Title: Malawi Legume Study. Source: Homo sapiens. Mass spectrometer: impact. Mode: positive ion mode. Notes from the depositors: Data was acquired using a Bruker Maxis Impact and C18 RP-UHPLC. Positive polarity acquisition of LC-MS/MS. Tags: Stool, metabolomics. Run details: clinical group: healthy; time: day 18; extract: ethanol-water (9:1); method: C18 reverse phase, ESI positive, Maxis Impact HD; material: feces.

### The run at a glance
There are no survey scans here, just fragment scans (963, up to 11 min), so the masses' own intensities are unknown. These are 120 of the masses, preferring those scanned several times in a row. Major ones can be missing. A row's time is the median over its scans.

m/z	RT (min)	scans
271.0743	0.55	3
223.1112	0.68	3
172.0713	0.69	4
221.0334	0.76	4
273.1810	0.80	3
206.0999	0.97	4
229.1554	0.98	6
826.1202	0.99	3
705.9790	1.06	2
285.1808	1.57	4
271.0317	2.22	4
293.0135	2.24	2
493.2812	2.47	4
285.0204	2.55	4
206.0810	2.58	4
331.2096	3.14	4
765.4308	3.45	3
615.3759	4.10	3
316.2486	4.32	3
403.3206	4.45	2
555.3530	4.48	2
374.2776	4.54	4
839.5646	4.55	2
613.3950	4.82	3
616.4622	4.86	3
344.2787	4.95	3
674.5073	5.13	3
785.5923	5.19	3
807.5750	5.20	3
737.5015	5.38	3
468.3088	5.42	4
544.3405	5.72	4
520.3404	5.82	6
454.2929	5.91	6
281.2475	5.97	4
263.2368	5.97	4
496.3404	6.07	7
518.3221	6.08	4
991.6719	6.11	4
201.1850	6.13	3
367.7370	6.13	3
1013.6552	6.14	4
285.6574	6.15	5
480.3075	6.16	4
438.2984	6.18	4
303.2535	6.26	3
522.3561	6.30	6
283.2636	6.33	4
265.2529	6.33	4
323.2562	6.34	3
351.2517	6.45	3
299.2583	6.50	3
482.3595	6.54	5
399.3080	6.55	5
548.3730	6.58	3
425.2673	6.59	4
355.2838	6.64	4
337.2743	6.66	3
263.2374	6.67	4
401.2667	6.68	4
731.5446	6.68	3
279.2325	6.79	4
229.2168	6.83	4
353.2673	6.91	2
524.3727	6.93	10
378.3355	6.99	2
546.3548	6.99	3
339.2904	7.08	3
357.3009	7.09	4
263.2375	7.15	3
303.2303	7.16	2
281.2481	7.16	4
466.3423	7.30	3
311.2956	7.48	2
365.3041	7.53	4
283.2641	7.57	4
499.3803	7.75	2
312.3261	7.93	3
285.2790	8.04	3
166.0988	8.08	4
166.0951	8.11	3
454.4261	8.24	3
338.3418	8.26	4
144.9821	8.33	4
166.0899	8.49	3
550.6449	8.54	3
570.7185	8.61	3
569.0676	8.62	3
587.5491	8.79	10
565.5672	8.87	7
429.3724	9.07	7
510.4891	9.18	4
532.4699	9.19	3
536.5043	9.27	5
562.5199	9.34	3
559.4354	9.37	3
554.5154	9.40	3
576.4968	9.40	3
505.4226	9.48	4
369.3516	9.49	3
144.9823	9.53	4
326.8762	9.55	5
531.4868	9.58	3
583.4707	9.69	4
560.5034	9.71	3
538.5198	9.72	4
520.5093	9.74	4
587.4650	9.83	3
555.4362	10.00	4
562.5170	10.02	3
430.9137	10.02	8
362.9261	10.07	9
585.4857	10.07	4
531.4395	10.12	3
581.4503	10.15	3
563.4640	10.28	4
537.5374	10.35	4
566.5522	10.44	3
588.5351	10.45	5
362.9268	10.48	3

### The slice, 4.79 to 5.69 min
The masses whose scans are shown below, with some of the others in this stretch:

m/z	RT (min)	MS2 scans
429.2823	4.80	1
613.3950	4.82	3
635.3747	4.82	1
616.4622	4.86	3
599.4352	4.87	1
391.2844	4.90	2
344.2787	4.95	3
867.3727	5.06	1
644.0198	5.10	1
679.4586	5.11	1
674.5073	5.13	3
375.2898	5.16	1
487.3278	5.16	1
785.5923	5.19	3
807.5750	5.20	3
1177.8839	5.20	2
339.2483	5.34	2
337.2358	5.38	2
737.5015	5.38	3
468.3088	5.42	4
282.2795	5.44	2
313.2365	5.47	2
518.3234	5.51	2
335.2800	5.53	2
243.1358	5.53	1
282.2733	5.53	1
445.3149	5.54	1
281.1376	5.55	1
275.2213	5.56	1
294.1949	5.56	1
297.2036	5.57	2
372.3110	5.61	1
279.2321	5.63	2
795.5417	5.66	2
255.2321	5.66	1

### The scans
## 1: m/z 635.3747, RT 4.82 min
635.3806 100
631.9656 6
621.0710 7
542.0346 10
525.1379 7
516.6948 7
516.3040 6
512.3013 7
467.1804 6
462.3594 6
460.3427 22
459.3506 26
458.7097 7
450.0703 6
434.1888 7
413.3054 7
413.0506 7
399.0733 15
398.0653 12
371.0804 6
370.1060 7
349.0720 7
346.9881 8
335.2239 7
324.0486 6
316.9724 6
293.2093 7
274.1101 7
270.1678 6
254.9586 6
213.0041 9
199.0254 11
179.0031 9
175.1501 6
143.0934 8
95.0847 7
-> Ion formula probably C33H56NaO10+. This scan alone may not settle the call.

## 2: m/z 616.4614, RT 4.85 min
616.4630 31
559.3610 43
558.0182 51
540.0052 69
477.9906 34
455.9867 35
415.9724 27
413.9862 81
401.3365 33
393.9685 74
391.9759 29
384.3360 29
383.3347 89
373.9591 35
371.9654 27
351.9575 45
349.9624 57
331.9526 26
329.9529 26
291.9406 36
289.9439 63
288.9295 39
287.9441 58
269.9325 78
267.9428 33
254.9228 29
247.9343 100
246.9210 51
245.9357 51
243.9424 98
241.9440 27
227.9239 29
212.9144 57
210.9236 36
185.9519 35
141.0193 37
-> Composition C30H66NO11+; not identified further. This scan alone may not settle the call. Some main peaks are unassigned, so the spectrum may be mixed.

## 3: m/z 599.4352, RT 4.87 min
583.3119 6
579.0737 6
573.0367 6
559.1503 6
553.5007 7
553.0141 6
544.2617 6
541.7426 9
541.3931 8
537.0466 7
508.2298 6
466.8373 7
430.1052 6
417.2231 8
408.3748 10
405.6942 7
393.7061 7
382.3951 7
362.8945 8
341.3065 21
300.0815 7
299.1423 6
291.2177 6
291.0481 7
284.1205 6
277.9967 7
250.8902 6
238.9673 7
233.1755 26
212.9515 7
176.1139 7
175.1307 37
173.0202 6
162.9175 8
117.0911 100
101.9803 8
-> [M+H]+ of C30H62O11; best candidate, uncertain: PPG (10), CC(O)COC(C)COC(C)COC(C)COC(C)COC(C)COC(C)COC(C)COC(C)COC(C)CO. Confidence 0.65. Likely class: Organooxygen compounds.
Peaks: 117.0911: C6H13O2+; 233.1755: C12H25O4+; 291.2177: C15H31O5+; 541.3931: C27H57O10+ (loss of C3H6O)
Possible structures for C30H62O11 [M+H]+ (probability): PPG (10), CC(O)COC(C)COC(C)COC(C)COC(C)COC(C)COC(C)COC(C)COC(C)COC(C)CO: 65%; CC(O)COC(C)COC(C)COC(C)COC(C)COCC(C)OCC(C)OCC(C)OCC(C)OCC(C)O: 18%; not listed: 17%

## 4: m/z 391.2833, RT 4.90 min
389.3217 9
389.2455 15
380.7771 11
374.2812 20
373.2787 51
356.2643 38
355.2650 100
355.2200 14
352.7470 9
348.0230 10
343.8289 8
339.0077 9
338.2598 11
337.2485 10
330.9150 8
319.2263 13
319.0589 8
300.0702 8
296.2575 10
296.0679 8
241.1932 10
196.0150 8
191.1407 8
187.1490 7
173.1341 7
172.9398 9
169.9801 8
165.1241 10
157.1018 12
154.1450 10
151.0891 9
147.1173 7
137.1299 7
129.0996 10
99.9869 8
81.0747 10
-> Composition C24H39O4+; not identified further.

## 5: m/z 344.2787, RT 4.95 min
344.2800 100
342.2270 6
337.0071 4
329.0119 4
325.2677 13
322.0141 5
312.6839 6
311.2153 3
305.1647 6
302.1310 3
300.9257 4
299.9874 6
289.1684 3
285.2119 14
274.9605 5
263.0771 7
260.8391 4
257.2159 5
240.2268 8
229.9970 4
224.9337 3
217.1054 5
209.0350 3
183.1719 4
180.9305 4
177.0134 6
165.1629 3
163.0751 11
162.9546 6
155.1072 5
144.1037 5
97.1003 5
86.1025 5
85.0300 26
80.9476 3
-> Ion formula probably C19H38NO4+.

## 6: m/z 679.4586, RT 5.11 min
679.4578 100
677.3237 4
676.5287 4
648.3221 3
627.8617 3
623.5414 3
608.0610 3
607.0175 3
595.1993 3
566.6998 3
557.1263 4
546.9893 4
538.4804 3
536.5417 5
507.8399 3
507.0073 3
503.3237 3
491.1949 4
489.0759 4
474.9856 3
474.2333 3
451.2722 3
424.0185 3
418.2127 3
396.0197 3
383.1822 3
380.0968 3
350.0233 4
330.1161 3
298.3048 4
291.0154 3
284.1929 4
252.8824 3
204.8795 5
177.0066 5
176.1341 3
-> Ion formula probably C33H68NaO12+. Another ion of the same compound would help confirm this.

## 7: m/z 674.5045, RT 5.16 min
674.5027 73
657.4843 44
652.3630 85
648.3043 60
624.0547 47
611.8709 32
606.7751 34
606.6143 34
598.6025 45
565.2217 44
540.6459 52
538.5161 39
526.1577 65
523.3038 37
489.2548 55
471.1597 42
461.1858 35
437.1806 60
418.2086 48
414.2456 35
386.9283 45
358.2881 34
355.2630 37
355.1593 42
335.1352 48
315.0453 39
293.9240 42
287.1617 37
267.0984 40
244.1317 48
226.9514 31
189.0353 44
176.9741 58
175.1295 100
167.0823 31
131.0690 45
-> Ion formula probably C33H72NO12+. This scan alone may not settle the call. Some main peaks are unassigned, so the spectrum may be mixed.

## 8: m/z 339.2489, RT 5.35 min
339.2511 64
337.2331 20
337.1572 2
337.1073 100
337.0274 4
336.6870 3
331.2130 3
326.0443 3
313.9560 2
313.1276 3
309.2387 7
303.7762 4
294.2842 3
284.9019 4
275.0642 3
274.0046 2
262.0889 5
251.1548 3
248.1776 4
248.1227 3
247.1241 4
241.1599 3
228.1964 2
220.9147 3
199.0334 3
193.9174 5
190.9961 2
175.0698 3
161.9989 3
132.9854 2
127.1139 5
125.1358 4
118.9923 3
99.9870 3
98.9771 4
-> Ion formula probably C18H36NaO4+. This scan alone may not settle the call. Some main peaks are unassigned, so the spectrum may be mixed.

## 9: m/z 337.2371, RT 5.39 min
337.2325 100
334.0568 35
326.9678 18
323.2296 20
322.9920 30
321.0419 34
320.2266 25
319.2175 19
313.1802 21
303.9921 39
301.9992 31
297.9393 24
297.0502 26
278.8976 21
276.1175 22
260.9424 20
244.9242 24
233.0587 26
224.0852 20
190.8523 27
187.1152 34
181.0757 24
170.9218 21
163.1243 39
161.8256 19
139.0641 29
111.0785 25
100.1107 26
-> Ion formula probably C20H33O4+. This scan alone may not settle the call.

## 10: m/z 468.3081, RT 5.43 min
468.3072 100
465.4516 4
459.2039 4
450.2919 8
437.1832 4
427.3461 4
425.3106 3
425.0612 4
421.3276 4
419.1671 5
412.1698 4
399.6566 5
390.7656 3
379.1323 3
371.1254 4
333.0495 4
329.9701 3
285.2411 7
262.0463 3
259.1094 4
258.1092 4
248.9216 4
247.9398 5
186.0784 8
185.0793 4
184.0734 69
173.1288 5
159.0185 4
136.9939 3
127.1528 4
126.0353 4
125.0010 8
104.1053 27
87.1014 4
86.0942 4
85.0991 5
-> Composition C22H47NO7P+; not identified further. This scan alone may not settle the call. Confidence 0.98.
Peaks: 184.0734: C5H15NO4P+; 258.1092: C8H21NO6P+; 285.2411: C17H33O3+; 468.3072: precursor

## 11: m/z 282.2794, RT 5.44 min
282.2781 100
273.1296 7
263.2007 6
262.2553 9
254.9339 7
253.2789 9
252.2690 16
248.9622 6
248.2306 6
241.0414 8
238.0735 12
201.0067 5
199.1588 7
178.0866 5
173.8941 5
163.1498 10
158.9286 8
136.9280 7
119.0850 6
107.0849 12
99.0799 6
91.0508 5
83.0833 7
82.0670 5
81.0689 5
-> C18H36NO+; most likely C18H35NO as [M+H]+. No structure assigned.

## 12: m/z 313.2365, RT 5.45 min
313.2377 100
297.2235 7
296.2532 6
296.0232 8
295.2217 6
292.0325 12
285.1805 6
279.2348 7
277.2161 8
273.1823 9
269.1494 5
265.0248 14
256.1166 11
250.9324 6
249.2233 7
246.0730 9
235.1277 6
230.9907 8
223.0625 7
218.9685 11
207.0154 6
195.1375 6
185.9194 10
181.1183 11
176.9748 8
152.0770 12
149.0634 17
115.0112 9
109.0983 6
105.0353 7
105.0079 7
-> Ion formula probably C18H33O4+. This scan alone may not settle the call.

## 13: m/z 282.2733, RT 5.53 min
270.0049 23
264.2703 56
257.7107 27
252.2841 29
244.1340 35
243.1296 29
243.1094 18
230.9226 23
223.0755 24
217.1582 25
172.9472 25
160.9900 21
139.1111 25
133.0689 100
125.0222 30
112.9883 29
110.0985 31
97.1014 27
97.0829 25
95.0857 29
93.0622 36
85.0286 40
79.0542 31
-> By mass alone: 79.0542 C6H7+. Formula: undetermined. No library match.

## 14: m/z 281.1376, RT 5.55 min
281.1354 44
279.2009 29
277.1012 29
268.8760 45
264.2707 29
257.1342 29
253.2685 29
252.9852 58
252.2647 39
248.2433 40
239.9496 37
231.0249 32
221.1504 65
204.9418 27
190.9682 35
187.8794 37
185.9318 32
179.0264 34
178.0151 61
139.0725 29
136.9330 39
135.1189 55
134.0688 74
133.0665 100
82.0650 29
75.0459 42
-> Ion formula probably C15H21O5+. This scan alone may not settle the call. Some main peaks are unassigned, so the spectrum may be mixed.

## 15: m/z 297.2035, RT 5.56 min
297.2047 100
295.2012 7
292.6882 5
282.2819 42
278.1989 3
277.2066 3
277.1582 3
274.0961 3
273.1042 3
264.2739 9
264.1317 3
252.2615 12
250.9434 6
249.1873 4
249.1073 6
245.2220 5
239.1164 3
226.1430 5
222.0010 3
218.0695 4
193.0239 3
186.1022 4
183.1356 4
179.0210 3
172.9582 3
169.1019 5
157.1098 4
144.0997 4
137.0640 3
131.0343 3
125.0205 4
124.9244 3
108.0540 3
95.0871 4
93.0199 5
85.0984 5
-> Composition C15H30NaO4+; not identified further. Another ion of the same compound would help confirm this.

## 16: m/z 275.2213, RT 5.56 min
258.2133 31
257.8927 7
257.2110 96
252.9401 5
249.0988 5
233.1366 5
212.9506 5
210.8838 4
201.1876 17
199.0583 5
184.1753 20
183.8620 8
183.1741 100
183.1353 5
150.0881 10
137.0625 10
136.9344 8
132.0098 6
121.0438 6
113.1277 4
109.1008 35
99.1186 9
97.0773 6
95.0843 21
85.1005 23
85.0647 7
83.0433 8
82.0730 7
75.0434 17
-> Probably MG 12:0, C15H30O4, as [M+H]+. Confidence 0.88.
Peaks: 75.0434: C3H7O2+; 85.0647: C5H9O+; 85.1005: C6H13+; 95.0843: C7H11+; 109.1008: C8H13+; 183.1741: C12H23O+ (loss of C3H8O3); 257.2110: C15H29O3+ (loss of H2O)

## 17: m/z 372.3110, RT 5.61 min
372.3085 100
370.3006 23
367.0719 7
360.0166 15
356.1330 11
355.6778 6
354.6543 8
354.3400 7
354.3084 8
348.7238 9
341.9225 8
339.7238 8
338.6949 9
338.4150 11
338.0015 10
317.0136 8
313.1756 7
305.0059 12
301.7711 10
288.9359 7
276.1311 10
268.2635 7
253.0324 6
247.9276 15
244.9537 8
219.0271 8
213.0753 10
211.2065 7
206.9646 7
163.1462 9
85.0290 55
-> Ion formula probably C21H42NO4+.

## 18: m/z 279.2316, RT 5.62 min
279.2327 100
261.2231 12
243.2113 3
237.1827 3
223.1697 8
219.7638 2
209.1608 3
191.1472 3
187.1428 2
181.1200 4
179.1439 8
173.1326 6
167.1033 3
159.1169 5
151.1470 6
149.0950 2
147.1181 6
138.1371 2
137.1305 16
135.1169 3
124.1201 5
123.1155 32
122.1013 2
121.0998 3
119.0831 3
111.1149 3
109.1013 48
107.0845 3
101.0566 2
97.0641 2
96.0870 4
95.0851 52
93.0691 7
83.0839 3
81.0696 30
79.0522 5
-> Composition C18H31O2+; not identified further. This scan alone may not settle the call. Confidence 0.98.
Peaks: 81.0696: C6H9+; 93.0691: C7H9+; 95.0851: C7H11+; 97.0641: C6H9O+; 107.0845: C8H11+; 109.1013: C8H13+; 135.1169: C10H15+; 149.0950: C10H13O+; 151.1470: C11H19+; 179.1439: C12H19O+; 223.1697: C14H23O2+ (loss of C4H8); 243.2113: C18H27+ (loss of 2 H2O); 279.2327: precursor

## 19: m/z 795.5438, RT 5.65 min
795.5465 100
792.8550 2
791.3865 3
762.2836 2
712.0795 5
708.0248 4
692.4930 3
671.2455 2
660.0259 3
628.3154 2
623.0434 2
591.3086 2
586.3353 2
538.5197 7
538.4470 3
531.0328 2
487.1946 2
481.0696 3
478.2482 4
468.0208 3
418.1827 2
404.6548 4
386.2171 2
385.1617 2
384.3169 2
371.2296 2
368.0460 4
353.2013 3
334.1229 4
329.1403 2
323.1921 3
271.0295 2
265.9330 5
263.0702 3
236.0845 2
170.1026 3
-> Ion formula probably C39H80NaO14+. Another ion of the same compound would help confirm this.

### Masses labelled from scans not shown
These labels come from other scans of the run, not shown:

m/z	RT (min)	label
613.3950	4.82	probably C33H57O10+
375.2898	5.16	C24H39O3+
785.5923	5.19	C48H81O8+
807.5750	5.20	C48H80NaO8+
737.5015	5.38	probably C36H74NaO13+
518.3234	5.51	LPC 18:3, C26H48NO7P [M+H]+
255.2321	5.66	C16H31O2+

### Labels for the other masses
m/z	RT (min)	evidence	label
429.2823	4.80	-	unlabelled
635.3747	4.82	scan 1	tentatively C33H56NaO10+
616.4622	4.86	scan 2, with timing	probably [M+NH4]+ of the molecule that gives 599.4352 (tentatively PPG (10)), usually a lab contaminant
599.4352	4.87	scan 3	tentatively PPG (10), C30H62O11 [M+H]+, usually a lab contaminant
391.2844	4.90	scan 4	probably C24H39O4+
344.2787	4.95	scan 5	tentatively C19H38NO4+
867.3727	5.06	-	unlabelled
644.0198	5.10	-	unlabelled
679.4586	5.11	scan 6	tentatively C33H68NaO12+
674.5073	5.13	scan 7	tentatively C33H72NO12+ (the spectrum may be mixed)
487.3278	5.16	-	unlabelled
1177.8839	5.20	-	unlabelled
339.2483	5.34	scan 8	tentatively C18H36NaO4+ (the spectrum may be mixed)
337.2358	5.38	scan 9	tentatively C20H33O4+
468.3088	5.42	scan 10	probably C22H47NO7P+
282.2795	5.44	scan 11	probably C18H35NO [M+H]+
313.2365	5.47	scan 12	tentatively C18H33O4+
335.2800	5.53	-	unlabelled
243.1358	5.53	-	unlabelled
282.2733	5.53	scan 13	unlabelled
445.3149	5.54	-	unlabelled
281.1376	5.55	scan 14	tentatively C15H21O5+ (the spectrum may be mixed)
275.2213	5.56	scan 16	likely MG 12:0, C15H30O4 [M+H]+
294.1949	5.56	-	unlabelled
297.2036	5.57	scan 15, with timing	probably [M+Na]+ of the molecule that gives 275.2213 (likely MG 12:0)
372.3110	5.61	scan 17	tentatively C21H42NO4+
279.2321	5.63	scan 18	probably C18H31O2+
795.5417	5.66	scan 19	tentatively C39H80NaO14+

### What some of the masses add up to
- At 4.87 min, 2 masses probably come from one molecule, tentatively PPG (10) (C30H62O11), usually a lab contaminant: 599.4352 [M+H]+ and 616.4622 [M+NH4]+.
- At 5.56 min, 2 masses probably come from one molecule, likely MG 12:0 (C15H30O4): 275.2213 [M+H]+ and 297.2036 [M+Na]+.